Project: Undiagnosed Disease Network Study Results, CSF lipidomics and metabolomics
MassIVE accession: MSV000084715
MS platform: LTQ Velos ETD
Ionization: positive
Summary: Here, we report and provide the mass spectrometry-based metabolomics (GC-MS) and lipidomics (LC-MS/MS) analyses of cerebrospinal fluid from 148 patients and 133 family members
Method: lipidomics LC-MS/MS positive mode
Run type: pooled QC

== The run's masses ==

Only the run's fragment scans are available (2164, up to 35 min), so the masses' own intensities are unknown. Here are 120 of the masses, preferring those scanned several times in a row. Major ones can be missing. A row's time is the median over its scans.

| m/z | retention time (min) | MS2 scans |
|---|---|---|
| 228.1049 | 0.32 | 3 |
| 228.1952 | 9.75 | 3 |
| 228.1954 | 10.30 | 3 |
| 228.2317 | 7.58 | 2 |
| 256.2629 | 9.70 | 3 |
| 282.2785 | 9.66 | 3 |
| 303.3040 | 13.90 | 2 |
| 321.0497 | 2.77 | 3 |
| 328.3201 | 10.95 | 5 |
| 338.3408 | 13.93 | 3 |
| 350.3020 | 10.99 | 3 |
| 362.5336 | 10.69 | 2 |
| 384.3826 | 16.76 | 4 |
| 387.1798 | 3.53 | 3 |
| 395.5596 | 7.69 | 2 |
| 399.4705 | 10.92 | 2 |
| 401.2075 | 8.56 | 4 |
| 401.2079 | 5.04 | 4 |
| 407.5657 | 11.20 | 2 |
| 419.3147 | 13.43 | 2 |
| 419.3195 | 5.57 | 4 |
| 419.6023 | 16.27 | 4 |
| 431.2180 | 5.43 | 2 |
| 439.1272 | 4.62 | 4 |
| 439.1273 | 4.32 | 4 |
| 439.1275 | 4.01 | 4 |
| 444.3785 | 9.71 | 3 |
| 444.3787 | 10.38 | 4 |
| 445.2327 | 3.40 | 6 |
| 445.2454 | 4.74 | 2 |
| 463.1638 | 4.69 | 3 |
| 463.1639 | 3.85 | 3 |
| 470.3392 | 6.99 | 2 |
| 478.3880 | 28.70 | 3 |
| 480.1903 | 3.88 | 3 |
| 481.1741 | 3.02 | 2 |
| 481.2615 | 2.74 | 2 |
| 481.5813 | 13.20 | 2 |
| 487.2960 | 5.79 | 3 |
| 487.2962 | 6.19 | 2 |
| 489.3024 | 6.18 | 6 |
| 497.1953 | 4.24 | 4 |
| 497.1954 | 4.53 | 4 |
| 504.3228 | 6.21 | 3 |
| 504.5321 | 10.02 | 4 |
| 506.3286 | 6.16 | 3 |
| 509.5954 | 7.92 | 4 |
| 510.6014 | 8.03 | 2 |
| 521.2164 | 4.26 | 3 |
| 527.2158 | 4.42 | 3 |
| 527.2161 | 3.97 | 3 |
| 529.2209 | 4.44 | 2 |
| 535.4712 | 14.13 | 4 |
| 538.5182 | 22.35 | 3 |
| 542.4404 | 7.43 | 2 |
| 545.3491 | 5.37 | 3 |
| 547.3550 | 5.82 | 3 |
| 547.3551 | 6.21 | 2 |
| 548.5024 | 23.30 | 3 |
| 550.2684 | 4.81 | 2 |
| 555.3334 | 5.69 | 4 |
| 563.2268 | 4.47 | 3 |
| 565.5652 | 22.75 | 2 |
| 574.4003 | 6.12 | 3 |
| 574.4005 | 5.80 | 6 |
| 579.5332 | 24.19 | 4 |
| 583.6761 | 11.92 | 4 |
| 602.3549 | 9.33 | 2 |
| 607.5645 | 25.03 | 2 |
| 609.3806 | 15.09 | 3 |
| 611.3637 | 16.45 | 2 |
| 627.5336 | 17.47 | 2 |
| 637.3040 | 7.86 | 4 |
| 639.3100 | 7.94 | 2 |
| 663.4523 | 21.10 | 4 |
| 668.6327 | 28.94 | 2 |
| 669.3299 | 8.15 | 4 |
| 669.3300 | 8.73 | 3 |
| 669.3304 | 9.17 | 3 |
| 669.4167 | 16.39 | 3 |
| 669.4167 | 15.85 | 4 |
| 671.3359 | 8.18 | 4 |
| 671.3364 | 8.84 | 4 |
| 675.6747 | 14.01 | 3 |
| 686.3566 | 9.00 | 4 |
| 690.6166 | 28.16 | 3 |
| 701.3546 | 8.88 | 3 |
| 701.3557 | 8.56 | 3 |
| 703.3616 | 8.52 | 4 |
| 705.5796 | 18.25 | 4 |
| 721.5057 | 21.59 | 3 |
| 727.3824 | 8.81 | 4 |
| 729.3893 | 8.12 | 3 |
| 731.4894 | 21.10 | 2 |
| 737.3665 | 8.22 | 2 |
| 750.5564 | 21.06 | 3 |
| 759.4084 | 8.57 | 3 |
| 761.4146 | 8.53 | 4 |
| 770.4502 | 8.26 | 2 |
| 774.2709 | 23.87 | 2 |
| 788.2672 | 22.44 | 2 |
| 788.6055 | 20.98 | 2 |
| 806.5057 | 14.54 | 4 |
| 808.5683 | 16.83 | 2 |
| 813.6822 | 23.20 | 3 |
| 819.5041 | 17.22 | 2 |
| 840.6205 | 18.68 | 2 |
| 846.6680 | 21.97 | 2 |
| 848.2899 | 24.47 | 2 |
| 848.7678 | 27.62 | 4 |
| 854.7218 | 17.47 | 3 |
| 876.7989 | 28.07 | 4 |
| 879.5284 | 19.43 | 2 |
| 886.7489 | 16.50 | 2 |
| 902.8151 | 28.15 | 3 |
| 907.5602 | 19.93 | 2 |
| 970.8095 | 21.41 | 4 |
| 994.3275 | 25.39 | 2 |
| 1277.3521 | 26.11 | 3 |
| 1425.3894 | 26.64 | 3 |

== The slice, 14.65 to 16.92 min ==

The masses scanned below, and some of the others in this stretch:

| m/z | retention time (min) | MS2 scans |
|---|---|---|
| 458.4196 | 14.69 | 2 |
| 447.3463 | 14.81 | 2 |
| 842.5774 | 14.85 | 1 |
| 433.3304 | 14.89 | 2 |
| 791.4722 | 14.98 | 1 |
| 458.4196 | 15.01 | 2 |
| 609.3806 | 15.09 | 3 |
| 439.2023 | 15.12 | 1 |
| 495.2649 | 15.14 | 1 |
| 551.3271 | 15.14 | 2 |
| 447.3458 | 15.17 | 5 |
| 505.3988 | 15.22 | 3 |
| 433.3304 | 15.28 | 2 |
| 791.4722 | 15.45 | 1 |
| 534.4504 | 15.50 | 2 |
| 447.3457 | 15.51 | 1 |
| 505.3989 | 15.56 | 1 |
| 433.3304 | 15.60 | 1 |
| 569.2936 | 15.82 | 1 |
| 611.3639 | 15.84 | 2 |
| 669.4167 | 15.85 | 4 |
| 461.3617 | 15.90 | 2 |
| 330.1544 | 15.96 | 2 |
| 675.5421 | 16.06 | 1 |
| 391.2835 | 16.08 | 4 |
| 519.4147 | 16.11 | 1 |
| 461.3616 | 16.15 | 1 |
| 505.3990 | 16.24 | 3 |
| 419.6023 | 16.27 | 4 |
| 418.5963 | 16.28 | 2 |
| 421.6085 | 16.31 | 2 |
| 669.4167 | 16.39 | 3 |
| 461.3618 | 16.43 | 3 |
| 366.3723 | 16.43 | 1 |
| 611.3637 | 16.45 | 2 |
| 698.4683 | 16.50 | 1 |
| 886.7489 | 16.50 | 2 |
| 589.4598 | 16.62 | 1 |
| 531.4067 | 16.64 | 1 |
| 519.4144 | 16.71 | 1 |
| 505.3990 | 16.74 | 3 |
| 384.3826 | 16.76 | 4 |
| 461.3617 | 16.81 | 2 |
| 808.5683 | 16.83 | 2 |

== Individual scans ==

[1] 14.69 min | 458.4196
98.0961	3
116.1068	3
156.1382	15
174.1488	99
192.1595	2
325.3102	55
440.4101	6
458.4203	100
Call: Ion C27H56NO4+, likely [M+H]+ of C27H55NO4; structure open. Class: Fatty Acyls.
Ranked candidates for C27H55NO4 [M+H]+: 0.10 CCCCCCCCCCCCCCCCCC(=O)OC(C)CN(CC(C)O)CC(C)O (in silico); 0.90 something else
Peak formulas, by exact mass: 156.1382 C9H18NO+; 174.1488 C9H20NO2+; 325.3102 C21H41O2+ (C6H15NO2 lost); 440.4101 C27H54NO3+ (H2O lost); 458.4203 C27H56NO4+ (precursor)

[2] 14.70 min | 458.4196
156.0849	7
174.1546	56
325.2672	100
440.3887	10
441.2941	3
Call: Tentative composition C27H56NO4+. This scan alone may not settle the call. Some main peaks are unassigned, so the spectrum may be mixed.

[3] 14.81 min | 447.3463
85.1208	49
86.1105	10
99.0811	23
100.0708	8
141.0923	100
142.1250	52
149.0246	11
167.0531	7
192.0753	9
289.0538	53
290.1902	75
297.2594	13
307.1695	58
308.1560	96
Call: Tentative composition C28H47O4+. This scan alone may not settle the call. Some main peaks are unassigned, so the spectrum may be mixed.

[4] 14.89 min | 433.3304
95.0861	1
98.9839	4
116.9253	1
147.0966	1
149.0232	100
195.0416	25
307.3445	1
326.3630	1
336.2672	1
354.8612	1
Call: Tentative composition C27H45O4+. Class: Benzene and substituted derivatives.
Peak formulas, by exact mass: 149.0232 C8H5O3+

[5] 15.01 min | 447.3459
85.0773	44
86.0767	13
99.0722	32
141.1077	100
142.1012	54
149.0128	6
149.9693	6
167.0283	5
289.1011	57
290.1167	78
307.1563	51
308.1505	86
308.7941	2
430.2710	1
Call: Ion formula C28H47O4+; adduct and structure open. This scan alone may not settle the call. Some main peaks are unassigned, so the spectrum may be mixed.

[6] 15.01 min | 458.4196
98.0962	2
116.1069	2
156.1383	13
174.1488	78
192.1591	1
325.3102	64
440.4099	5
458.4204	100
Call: Ion C27H56NO4+, likely [M+H]+ of C27H55NO4; structure open. Class: Fatty Acyls.
Ranked candidates for C27H55NO4 [M+H]+: 0.10 CCCCCCCCCCCCCCCCCC(=O)OC(C)CN(CC(C)O)CC(C)O (in silico); 0.90 something else
Peak formulas, by exact mass: 156.1383 C9H18NO+; 174.1488 C9H20NO2+; 325.3102 C21H41O2+ (C6H15NO2 lost); 440.4099 C27H54NO3+ (H2O lost); 458.4204 C27H56NO4+ (precursor)

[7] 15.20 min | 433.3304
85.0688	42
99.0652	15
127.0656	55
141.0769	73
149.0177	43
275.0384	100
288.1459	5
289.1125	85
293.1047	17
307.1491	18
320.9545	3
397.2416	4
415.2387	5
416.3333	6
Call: Tentative composition C27H45O4+. This scan alone may not settle the call. Some main peaks are unassigned, so the spectrum may be mixed.

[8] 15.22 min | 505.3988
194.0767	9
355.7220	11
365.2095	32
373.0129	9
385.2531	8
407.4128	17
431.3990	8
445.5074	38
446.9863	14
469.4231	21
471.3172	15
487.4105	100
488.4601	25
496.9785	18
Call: Tentative composition C30H53N2O4+. This scan alone may not settle the call. Some main peaks are unassigned, so the spectrum may be mixed.

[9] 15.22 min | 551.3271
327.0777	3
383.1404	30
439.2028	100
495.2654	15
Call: [M+H]+ of C34H47O4P; best candidate, uncertain: bis(2,4-ditert-butylphenyl) phenyl phosphate, CC(C)(C)c1ccc(OP(=O)(Oc2ccccc2)Oc2ccc(C(C)(C)C)cc2C(C)(C)C)c(C(C)(C)C)c1. Class: Organic phosphoric acids and derivatives.
Ranked candidates for C34H47O4P [M+H]+: 0.55 bis(2,4-ditert-butylphenyl) phenyl phosphate, CC(C)(C)c1ccc(OP(=O)(Oc2ccccc2)Oc2ccc(C(C)(C)C)cc2C(C)(C)C)c(C(C)(C)C)c1; 0.45 something else
Peak formulas, by exact mass: 383.1404 C22H24O4P+ (C12H24 lost); 439.2028 C26H32O4P+ (C8H16 lost); 495.2654 C30H40O4P+ (C4H8 lost)

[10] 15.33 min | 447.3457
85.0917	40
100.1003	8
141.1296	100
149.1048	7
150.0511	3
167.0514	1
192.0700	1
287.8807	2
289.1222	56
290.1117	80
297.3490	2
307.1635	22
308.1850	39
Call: Tentative composition C28H47O4+. This scan alone may not settle the call. Some main peaks are unassigned, so the spectrum may be mixed.

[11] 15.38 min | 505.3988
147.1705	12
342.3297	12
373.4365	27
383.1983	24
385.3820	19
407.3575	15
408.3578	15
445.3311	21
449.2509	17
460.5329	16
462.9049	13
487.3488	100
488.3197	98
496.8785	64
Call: Tentative composition C30H53N2O4+. This scan alone may not settle the call. Some main peaks are unassigned, so the spectrum may be mixed.

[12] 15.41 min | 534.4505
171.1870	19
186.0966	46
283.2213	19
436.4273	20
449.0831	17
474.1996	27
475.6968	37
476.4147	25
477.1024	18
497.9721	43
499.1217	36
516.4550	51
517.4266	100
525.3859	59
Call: Tentative composition C33H60NO4+. Some main peaks are unassigned, so the spectrum may be mixed.

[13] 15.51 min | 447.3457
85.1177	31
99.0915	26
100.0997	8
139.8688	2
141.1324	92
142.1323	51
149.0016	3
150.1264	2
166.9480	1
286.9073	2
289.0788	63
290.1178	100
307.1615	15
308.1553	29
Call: Tentative composition C28H47O4+. This scan alone may not settle the call. Some main peaks are unassigned, so the spectrum may be mixed.

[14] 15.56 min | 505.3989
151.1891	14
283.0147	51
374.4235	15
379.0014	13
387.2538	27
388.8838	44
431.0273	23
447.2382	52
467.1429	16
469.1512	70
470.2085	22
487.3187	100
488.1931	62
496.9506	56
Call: Tentative composition C30H53N2O4+. This scan alone may not settle the call. Some main peaks are unassigned, so the spectrum may be mixed.

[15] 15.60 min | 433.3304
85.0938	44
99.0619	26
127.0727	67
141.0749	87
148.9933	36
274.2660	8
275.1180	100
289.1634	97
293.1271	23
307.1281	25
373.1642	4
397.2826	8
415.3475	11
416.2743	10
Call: Tentative composition C27H45O4+. This scan alone may not settle the call. Some main peaks are unassigned, so the spectrum may be mixed.

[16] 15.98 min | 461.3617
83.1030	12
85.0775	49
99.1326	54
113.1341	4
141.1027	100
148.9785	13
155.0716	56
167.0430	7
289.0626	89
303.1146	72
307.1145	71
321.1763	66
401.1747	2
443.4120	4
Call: Ion formula C29H49O4+; adduct and structure open. This scan alone may not settle the call. Some main peaks are unassigned, so the spectrum may be mixed.

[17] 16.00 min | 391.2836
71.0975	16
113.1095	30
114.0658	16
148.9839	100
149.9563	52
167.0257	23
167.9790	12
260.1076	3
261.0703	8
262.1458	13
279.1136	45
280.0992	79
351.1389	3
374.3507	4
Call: Tentative composition C24H39O4+. This scan alone may not settle the call. Some main peaks are unassigned, so the spectrum may be mixed.

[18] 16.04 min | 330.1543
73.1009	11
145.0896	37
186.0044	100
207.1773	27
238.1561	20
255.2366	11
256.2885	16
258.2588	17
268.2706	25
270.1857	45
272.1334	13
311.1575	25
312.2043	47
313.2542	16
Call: Low-mass fragments fit 73.1009 C5H13+. Formula: undetermined. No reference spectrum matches.

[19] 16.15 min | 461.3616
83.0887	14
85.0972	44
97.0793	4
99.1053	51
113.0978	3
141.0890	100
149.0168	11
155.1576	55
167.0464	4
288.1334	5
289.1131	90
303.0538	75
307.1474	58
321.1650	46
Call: Ion formula C29H49O4+; adduct and structure open. This scan alone may not settle the call. Some main peaks are unassigned, so the spectrum may be mixed.

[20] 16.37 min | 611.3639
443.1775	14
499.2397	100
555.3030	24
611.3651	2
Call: Tentative composition C40H52O3P+. Class: Benzene and substituted derivatives.
Ranked candidates for C40H51O3P [M+H]+: 0.10 CC(C)(C)c1ccc(OP(Oc2ccc(-c3ccccc3)cc2)Oc2ccc(C(C)(C)C)cc2C(C)(C)C)c(C(C)(C)C)c1 (in silico); 0.90 something else
Peak formulas, by exact mass: 443.1775 C28H28O3P+ (C12H24 lost); 499.2397 C32H36O3P+ (C8H16 lost); 555.3030 C36H44O3P+ (C4H8 lost); 611.3651 C40H52O3P+ (precursor)

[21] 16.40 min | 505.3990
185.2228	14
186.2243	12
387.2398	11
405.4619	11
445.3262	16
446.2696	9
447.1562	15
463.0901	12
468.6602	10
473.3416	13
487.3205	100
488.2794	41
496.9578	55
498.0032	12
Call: Tentative composition C30H53N2O4+. This scan alone may not settle the call. Some main peaks are unassigned, so the spectrum may be mixed.

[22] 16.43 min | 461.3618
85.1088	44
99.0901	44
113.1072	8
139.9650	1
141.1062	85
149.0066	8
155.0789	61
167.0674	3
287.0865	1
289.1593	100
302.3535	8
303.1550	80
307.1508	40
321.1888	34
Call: Tentative composition C29H49O4+. This scan alone may not settle the call. Some main peaks are unassigned, so the spectrum may be mixed.

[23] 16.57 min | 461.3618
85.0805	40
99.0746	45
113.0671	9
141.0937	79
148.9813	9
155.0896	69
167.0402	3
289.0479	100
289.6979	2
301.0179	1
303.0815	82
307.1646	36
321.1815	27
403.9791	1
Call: Tentative composition C29H49O4+. This scan alone may not settle the call. Some main peaks are unassigned, so the spectrum may be mixed.

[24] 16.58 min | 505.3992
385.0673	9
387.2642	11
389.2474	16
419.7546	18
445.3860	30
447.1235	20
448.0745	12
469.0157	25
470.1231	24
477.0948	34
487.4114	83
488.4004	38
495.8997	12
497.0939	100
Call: Tentative composition C30H53N2O4+. This scan alone may not settle the call. Some main peaks are unassigned, so the spectrum may be mixed.

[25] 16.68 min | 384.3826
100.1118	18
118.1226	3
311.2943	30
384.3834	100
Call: Tentatively Diethylaminoethyl stearate, CCCCCCCCCCCCCCCCCC(=O)OCCN(CC)CC or a related isomer (C24H49NO2, [M+H]+). Class: Fatty Acyls.
Peak formulas, by exact mass: 100.1118 C6H14N+; 118.1226 C6H16NO+; 311.2943 C20H39O2+ (C4H11N lost); 384.3834 C24H50NO2+ (precursor)

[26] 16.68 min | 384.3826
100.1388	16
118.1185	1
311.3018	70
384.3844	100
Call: Ion formula C24H50NO2+; adduct and structure open.

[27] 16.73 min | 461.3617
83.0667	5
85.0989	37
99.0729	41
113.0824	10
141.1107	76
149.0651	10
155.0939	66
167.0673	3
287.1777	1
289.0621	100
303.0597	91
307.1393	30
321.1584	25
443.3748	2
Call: Tentative composition C29H49O4+. This scan alone may not settle the call. Some main peaks are unassigned, so the spectrum may be mixed.

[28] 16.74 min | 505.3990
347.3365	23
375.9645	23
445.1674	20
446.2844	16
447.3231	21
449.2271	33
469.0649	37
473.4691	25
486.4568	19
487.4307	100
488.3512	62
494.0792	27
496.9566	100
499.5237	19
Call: Tentative composition C30H53N2O4+. This scan alone may not settle the call. Some main peaks are unassigned, so the spectrum may be mixed.

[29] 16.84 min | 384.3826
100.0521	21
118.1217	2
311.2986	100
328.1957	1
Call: Ion formula C24H50NO2+; adduct and structure open.

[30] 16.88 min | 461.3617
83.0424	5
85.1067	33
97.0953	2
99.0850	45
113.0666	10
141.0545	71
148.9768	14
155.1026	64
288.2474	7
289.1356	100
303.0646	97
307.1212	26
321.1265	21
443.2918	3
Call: Tentative composition C29H49O4+. This scan alone may not settle the call. Some main peaks are unassigned, so the spectrum may be mixed.

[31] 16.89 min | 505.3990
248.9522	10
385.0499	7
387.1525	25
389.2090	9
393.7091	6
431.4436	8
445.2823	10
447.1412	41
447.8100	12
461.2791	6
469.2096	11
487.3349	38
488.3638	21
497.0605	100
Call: Tentative composition C30H53N2O4+. This scan alone may not settle the call. Some main peaks are unassigned, so the spectrum may be mixed.

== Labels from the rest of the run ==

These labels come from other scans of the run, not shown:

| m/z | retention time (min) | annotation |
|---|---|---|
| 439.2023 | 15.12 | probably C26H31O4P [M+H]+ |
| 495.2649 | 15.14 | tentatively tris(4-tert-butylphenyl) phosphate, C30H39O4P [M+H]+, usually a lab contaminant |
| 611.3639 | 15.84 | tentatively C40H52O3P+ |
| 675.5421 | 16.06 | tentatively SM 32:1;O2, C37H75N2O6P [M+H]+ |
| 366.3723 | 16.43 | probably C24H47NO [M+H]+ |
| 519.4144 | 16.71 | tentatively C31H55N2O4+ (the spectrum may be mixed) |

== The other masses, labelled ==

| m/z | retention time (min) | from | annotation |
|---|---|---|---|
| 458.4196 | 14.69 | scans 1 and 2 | probably C27H55NO4 [M+H]+ |
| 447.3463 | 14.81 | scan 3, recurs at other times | tentatively C28H47O4+ (the spectrum may be mixed) (perhaps background, or a peak's tail) |
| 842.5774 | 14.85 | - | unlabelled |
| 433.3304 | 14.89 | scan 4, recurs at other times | tentatively C27H45O4+ (perhaps background, or a peak's tail) |
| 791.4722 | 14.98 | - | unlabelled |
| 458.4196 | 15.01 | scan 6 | probably C27H55NO4 [M+H]+ |
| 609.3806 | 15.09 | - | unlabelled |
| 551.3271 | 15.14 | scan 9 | tentatively bis(2,4-ditert-butylphenyl) phenyl phosphate, C34H47O4P [M+H]+, usually a lab contaminant |
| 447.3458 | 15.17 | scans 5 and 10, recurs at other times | probably C28H47O4+ (the spectrum may be mixed) (perhaps background, or a peak's tail) |
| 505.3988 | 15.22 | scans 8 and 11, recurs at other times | tentatively C30H53N2O4+ (the spectrum may be mixed) (perhaps background, or a peak's tail) |
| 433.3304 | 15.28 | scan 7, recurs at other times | tentatively C27H45O4+ (the spectrum may be mixed) (perhaps background, or a peak's tail) |
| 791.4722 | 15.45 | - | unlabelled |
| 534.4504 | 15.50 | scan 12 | tentatively C33H60NO4+ (the spectrum may be mixed) |
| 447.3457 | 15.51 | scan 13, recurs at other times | tentatively C28H47O4+ (the spectrum may be mixed) (perhaps background, or a peak's tail) |
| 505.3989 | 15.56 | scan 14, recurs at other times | tentatively C30H53N2O4+ (the spectrum may be mixed) (perhaps background, or a peak's tail) |
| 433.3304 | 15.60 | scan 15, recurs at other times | tentatively C27H45O4+ (the spectrum may be mixed) (perhaps background, or a peak's tail) |
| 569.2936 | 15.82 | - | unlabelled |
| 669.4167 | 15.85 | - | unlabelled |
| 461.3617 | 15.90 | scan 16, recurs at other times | probably C29H49O4+ (the spectrum may be mixed) (perhaps background, or a peak's tail) |
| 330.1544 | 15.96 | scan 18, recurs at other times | unlabelled (perhaps background, or a peak's tail) |
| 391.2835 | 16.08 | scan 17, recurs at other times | tentatively C24H39O4+ (the spectrum may be mixed) (perhaps background, or a peak's tail) |
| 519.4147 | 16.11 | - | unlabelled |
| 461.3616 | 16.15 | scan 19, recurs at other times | probably C29H49O4+ (the spectrum may be mixed) (perhaps background, or a peak's tail) |
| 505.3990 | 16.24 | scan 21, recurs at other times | tentatively C30H53N2O4+ (the spectrum may be mixed) (perhaps background, or a peak's tail) |
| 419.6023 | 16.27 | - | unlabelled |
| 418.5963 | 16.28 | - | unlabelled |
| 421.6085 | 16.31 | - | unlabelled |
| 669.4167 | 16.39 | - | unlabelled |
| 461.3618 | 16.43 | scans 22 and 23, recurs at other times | tentatively C29H49O4+ (the spectrum may be mixed) (perhaps background, or a peak's tail) |
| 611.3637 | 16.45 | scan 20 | tentatively C40H52O3P+ |
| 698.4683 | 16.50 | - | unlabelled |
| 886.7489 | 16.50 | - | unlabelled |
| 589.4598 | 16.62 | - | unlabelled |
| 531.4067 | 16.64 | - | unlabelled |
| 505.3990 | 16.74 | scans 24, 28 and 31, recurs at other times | tentatively C30H53N2O4+ (the spectrum may be mixed) (perhaps background, or a peak's tail) |
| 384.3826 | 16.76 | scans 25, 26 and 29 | tentatively Diethylaminoethyl stearate or an isomer, C24H49NO2 [M+H]+, usually a lab contaminant |
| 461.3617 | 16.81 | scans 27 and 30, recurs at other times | tentatively C29H49O4+ (the spectrum may be mixed) (perhaps background, or a peak's tail) |
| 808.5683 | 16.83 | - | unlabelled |